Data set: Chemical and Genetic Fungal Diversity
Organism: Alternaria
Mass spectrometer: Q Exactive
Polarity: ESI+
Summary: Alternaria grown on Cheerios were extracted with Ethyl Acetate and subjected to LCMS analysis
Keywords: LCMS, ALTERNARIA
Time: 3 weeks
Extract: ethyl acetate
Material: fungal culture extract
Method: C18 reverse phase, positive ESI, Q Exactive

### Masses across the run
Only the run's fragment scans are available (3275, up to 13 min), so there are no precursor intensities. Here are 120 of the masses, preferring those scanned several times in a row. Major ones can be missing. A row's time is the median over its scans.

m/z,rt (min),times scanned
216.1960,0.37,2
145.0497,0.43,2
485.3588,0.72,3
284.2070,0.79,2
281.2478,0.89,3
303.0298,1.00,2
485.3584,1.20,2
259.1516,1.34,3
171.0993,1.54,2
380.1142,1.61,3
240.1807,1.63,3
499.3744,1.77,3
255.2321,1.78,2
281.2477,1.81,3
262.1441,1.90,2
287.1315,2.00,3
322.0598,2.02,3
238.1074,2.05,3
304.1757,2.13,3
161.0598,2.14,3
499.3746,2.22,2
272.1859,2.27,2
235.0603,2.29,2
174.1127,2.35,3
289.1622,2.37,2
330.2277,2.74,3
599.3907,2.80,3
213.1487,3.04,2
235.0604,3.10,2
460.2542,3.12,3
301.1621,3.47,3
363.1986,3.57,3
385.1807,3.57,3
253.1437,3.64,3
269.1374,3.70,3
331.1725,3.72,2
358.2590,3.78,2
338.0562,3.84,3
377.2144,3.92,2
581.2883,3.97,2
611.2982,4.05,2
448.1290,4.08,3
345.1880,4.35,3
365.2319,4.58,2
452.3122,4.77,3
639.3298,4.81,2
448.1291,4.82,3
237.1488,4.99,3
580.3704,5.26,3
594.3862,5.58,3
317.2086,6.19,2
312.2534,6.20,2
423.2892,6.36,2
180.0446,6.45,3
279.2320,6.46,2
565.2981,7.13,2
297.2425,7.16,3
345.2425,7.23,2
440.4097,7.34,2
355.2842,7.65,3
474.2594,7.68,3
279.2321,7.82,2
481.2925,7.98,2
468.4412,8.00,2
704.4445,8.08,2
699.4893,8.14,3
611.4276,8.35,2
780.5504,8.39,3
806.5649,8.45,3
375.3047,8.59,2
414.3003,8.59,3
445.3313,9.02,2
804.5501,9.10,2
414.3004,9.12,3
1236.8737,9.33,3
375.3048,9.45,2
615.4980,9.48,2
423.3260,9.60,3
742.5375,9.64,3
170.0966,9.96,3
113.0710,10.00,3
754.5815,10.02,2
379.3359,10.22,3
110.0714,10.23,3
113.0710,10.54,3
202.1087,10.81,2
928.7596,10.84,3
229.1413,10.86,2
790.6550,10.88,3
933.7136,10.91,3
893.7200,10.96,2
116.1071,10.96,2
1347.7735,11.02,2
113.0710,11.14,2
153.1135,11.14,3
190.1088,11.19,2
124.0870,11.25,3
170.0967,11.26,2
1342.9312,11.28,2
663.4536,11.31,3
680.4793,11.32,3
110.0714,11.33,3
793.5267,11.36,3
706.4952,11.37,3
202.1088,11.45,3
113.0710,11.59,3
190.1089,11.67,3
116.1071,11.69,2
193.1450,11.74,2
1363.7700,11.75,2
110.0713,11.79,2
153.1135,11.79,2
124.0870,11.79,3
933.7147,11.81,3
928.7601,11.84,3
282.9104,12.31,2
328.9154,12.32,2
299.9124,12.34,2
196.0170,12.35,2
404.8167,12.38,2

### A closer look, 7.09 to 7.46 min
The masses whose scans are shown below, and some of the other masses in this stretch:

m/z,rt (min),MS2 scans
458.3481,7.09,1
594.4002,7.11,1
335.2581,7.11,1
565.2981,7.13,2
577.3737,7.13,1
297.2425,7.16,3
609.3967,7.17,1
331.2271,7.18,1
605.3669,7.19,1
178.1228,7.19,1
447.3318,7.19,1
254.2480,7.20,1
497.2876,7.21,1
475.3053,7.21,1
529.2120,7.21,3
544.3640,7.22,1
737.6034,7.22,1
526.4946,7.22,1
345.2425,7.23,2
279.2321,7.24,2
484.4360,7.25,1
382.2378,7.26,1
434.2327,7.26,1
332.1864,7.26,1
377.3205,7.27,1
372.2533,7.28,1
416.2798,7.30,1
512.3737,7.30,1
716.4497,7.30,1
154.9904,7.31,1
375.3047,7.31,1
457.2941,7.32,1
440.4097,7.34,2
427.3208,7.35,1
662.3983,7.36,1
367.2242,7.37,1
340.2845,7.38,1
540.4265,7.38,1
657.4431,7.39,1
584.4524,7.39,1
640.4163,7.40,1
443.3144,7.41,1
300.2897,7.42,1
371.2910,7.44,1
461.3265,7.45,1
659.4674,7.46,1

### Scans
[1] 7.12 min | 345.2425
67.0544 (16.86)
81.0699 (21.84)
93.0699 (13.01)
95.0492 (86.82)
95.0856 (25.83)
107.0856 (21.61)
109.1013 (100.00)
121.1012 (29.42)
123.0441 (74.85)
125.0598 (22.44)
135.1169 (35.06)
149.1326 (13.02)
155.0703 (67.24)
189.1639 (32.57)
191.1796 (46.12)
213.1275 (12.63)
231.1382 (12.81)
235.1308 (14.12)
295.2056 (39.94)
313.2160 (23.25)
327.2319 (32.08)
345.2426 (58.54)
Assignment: Composition C22H33O3+; not identified further. Class: Prenol lipids.

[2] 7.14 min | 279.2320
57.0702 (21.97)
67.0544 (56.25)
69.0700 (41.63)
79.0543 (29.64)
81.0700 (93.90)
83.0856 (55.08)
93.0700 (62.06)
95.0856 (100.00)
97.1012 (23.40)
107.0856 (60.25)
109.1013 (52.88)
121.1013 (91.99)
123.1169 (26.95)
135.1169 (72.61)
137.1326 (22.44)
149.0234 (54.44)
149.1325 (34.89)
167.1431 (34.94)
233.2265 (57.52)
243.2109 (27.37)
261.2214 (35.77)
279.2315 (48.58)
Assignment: Composition C18H31O2+; not identified further. Class: Fatty Acyls. May be an in-source fragment.

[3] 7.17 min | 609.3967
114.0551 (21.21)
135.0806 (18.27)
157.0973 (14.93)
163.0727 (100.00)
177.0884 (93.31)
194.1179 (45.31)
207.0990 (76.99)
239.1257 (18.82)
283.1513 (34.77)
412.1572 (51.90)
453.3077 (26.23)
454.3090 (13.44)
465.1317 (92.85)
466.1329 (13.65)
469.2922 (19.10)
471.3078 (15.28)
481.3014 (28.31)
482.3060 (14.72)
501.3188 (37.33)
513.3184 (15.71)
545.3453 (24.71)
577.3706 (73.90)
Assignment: Precursor loses CH4O to 577.3706. By mass alone: 157.0973 C7H13N2O2+, 135.0806 C9H11O+, 114.0551 C5H8NO2+.

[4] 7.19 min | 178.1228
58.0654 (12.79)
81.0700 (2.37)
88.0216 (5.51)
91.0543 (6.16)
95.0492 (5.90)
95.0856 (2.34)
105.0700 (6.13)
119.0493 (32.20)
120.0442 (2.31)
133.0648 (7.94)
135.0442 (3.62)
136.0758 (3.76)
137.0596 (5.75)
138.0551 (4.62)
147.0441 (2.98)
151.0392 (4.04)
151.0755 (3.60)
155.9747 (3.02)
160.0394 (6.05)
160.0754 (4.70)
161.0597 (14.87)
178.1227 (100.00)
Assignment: Composition C11H16NO+; not identified further.
Chance of each structure for C11H16NO [M]+: (2-formylphenyl)methyl-trimethylazanium, C[N+](C)(C)Cc1ccccc1C=O (25%) | trimethyl(phenacyl)azanium, C[N+](C)(C)CC(=O)c1ccccc1 (4%) | (3-formylphenyl)methyl-trimethylazanium, C[N+](C)(C)Cc1cccc(C=O)c1 (3%) | none of these (68%)

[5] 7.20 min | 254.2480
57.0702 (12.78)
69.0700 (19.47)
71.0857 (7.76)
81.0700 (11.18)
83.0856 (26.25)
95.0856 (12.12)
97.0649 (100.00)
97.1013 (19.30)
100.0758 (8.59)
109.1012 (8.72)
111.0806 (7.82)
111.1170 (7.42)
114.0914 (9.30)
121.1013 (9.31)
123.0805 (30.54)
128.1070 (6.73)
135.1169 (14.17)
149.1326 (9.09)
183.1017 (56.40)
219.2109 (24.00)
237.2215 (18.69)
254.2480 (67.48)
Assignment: Composition C16H32NO+; not identified further. Class: Fatty Acyls.

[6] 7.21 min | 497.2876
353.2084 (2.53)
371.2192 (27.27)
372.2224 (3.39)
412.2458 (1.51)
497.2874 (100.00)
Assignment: Likely formula C28H42O6 ([M+Na]+, ion C28H42NaO6+).

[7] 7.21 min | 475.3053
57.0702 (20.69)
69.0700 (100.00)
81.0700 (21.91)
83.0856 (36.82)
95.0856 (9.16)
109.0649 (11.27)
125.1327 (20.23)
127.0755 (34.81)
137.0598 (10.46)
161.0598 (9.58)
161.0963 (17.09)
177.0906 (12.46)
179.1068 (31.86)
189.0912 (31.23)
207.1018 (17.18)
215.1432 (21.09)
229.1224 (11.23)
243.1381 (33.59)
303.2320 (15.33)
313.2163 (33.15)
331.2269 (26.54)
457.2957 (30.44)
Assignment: Appears at about the same time as scan 6, and the two masses fit one molecule, C28H42O6, as [M+Na]+ there and [M+H]+ here. So this ion is probably C28H43O6+.

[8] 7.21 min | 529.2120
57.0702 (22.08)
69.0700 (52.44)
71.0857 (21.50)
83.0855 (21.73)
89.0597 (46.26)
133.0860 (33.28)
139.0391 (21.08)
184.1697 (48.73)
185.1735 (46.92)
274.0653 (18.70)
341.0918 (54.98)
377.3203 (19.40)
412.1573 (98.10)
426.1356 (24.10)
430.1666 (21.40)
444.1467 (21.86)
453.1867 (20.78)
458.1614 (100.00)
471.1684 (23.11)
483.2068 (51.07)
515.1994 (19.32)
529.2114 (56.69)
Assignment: Precursor loses CH2O2 to 483.2068. By mass alone: 133.0860 C6H13O3+, 89.0597 C4H9O2+, 83.0855 C6H11+, 69.0700 C5H9+, 57.0702 C4H9+.

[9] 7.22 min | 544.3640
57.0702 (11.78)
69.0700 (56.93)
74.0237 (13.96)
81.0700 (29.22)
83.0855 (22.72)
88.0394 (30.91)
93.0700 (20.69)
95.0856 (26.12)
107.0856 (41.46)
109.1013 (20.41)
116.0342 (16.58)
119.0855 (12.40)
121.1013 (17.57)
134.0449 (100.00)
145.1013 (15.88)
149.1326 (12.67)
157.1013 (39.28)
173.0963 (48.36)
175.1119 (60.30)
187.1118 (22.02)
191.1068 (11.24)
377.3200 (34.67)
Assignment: Likely formula C32H49NO6 ([M+H]+, ion C32H50NO6+).

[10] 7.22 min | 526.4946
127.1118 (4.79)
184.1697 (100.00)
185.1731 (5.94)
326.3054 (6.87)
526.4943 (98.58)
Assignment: Likely formula C31H63N3O3 ([M+H]+, ion C31H64N3O3+).
Chance of each structure for C31H63N3O3 [M+H]+: CCCCCCCC(=O)NCCCNCCCCNC(=O)CCCCCCCCCCCCCCCO (in silico) (6%) | CCCCCCCCCCCCCC(O)CC(=O)NCCCCNCCCNC(=O)CCCCCCC (in silico) (4%) | none of these (90%)

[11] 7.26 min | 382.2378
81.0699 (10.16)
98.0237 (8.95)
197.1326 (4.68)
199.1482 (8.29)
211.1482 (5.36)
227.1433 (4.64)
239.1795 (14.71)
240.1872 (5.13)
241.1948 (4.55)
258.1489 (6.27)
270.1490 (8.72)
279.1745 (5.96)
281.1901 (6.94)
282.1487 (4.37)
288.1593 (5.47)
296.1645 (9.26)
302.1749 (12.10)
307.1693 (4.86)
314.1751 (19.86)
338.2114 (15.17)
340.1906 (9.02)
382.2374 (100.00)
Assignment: Composition C24H32NO3+; not identified further.

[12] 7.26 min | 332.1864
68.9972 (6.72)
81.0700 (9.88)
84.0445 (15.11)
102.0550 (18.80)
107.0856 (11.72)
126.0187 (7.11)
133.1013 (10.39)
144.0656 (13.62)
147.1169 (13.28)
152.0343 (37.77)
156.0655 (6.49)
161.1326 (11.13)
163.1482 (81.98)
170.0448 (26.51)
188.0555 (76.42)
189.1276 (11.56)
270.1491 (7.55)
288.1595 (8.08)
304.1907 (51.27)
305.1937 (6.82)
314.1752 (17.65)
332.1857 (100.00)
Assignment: Composition C19H26NO4+; not identified further.

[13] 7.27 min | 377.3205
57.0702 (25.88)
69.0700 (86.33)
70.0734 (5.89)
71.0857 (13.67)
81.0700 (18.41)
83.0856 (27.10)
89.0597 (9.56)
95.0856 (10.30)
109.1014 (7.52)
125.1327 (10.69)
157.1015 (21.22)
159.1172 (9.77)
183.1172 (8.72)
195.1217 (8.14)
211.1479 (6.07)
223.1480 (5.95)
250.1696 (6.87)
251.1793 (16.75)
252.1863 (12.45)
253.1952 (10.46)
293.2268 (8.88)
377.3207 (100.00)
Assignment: Composition C28H41+; not identified further. Class: Steroids and steroid derivatives.

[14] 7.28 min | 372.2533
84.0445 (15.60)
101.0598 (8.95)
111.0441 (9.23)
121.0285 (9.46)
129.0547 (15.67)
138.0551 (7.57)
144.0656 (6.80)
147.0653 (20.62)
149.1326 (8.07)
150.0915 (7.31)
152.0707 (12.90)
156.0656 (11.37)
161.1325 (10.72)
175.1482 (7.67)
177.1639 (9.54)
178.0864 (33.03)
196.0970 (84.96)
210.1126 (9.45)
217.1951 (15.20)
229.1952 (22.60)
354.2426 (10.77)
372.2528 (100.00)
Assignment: Likely formula C23H33NO3 ([M+H]+, ion C23H34NO3+).

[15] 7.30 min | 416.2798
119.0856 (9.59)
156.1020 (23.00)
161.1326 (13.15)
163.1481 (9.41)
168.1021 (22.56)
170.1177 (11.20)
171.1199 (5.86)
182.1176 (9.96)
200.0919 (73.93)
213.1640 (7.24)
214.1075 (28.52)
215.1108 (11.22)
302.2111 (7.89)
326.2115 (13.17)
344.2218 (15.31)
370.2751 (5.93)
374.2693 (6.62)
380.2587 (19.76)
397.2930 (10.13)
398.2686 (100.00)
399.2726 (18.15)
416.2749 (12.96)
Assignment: Level 3: related to the [M+H]+ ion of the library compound, CCC(C)c1c(O)c(C(=O)C2C3C(C)CC(C)CC3C=CC2C2(C)OC2C)c(O)n1C, with -CH2 (-14.0157 Da). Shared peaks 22, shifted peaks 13. Formula C25H37NO4, [M+H]+. Suggests one CH2 fewer (demethylated form or lower homolog). The formula is firmer than the structure.

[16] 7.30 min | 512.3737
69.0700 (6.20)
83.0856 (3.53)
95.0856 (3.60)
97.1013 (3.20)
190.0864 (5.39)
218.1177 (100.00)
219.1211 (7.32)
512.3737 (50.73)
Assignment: Precursor ion composition C32H50NO4+; no structure assigned.

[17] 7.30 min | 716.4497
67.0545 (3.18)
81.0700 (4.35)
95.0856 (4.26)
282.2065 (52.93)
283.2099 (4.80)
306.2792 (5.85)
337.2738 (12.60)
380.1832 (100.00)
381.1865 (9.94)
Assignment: Tentative composition C37H67NO10P+.

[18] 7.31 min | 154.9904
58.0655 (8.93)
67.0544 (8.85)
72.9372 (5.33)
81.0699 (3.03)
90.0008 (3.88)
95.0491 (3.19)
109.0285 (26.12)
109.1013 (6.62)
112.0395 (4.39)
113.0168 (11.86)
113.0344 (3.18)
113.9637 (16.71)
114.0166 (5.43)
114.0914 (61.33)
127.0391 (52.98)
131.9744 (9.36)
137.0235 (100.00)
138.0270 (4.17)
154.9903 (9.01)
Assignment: Probably not a sample metabolite as such: iron adduct ion, FeC4H7N2O+. A better scan would help confirm this.

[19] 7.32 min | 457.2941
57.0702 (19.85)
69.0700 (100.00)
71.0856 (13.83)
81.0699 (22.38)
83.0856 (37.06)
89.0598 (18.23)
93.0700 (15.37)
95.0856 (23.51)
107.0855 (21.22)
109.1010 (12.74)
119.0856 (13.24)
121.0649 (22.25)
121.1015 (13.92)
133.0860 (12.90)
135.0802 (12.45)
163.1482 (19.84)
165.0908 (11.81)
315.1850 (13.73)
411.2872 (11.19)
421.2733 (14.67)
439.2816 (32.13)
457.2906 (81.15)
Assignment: Precursor loses 2 H2O to 421.2733. By mass alone: 121.0649 C8H9O+, 95.0856 C7H11+, 83.0856 C6H11+, 81.0699 C6H9+, 69.0700 C5H9+.

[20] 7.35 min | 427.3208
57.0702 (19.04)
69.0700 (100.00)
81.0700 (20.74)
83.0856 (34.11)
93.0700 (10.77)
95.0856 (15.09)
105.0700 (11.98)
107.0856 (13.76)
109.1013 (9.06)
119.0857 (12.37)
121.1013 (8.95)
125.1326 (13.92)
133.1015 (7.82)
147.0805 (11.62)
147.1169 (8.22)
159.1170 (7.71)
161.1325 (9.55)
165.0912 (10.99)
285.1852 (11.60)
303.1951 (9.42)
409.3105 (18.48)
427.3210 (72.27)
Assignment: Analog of Ergosterol peroxide (CC(C)C(C)C=CC(C)C1CCC2C1(C)CCC1C23C=CC2(CC(O)CCC12C)OO3); mass difference -2.0157, -H2. (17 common, 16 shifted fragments) Likely C28H42O3, observed as [M+H]+. Treat the relationship as a lead only.

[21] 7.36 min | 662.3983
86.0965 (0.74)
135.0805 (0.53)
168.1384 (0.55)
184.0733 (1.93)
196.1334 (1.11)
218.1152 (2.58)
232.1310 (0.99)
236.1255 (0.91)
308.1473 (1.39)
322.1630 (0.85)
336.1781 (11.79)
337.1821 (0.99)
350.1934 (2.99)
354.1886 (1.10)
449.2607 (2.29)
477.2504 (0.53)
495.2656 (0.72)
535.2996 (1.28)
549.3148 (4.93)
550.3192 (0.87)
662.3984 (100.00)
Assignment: Likely formula C33H57N3O9 ([M+Na]+, ion C33H57N3NaO9+). Class: Peptidomimetics.

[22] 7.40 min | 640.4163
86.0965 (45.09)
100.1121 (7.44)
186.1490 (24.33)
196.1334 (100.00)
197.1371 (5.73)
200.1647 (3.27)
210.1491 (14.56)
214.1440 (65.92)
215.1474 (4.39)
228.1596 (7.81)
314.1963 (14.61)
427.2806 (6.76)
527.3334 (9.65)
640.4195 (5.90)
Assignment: Appears at about the same time as scan 21, and together they fit one molecule, C33H57N3O9, as [M+Na]+ there and [M+H]+ here. Level 2: Enniatin B | C33H57N3O9 | [M+H]+ | CC(C)C1OC(=O)C(C(C)C)N(C)C(=O)C(C(C)C)OC(=O)C(C(C)C)N(C)C(=O)C(C(C)C)OC(=O)C(C(C)C)N(C)C1=O Stereochemistry is not determined. Belongs to Peptidomimetics.

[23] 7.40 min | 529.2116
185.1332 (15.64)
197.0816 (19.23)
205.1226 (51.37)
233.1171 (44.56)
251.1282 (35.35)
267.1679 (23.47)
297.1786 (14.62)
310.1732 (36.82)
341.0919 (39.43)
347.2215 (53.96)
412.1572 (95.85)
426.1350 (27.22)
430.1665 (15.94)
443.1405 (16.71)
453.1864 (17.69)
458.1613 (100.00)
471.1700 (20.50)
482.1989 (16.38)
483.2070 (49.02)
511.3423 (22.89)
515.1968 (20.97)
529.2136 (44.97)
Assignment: Precursor loses CH2O2 to 483.2070.

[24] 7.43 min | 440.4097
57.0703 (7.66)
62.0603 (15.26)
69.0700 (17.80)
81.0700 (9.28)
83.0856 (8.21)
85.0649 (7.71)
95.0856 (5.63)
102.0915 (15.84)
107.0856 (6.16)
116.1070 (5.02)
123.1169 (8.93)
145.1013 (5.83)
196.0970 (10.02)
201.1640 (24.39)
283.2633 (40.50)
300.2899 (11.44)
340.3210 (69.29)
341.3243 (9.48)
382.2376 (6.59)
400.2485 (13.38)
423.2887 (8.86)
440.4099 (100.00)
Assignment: Tentative composition C27H54NO3+.

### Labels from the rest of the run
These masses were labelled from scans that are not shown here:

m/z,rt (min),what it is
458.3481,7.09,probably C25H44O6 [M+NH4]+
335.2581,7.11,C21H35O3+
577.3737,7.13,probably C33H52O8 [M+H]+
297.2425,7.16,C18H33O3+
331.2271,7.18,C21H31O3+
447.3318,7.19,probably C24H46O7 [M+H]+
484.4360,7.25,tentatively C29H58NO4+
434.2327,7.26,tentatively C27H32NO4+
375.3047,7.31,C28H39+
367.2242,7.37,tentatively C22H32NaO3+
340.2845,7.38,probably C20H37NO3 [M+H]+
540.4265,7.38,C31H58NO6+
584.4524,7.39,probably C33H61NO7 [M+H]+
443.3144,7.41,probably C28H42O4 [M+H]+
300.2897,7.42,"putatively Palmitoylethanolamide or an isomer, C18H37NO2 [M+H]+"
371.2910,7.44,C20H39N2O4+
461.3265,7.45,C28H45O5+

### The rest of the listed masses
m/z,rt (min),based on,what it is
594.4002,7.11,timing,probably [M+NH4]+ of the molecule that gives 577.3737 (C33H52O8)
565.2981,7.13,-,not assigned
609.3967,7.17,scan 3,not assigned
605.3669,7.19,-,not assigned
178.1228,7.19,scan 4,C11H16NO+
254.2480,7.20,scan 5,C16H32NO+
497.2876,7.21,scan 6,probably C28H42O6 [M+Na]+
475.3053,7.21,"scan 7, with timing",probably [M+H]+ of the molecule that gives 497.2876 (C28H42O6)
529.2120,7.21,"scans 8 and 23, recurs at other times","not assigned (perhaps background, or a peak's tail)"
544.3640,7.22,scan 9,probably C32H49NO6 [M+H]+
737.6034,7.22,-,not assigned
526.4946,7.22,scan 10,probably C31H63N3O3 [M+H]+
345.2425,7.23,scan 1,C22H33O3+
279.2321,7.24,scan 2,C18H31O2+
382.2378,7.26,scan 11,C24H32NO3+
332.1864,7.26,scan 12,C19H26NO4+
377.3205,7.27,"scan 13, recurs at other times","C28H41+ (perhaps background, or a peak's tail)"
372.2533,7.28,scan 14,probably C23H33NO3 [M+H]+
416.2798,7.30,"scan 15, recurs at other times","probably C25H37NO4 [M+H]+ (perhaps background, or a peak's tail)"
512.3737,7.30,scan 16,C32H50NO4+
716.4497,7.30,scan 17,tentatively C37H67NO10P+
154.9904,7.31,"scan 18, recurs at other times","probably an iron adduct ion (perhaps background, or a peak's tail)"
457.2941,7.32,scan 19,not assigned
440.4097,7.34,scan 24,tentatively C27H54NO3+
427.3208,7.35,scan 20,probably C28H42O3 [M+H]+
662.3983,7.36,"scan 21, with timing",probably [M+Na]+ of the molecule that gives 640.4163 (putatively Enniatin B)
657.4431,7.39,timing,probably [M+NH4]+ of the molecule that gives 640.4163 (putatively Enniatin B)
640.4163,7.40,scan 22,"putatively Enniatin B, C33H57N3O9 [M+H]+"
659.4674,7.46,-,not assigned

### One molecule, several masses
- At 7.13 min, 2 masses probably come from one molecule, C33H52O8: 577.3737 [M+H]+ and 594.4002 [M+NH4]+.
- At 7.21 min, 2 masses probably come from one molecule, C28H42O6: 497.2876 [M+Na]+ and 475.3053 [M+H]+.
- At 7.40 min, 3 masses probably come from one molecule, putatively Enniatin B (C33H57N3O9): 640.4163 [M+H]+, 662.3983 [M+Na]+ and 657.4431 [M+NH4]+.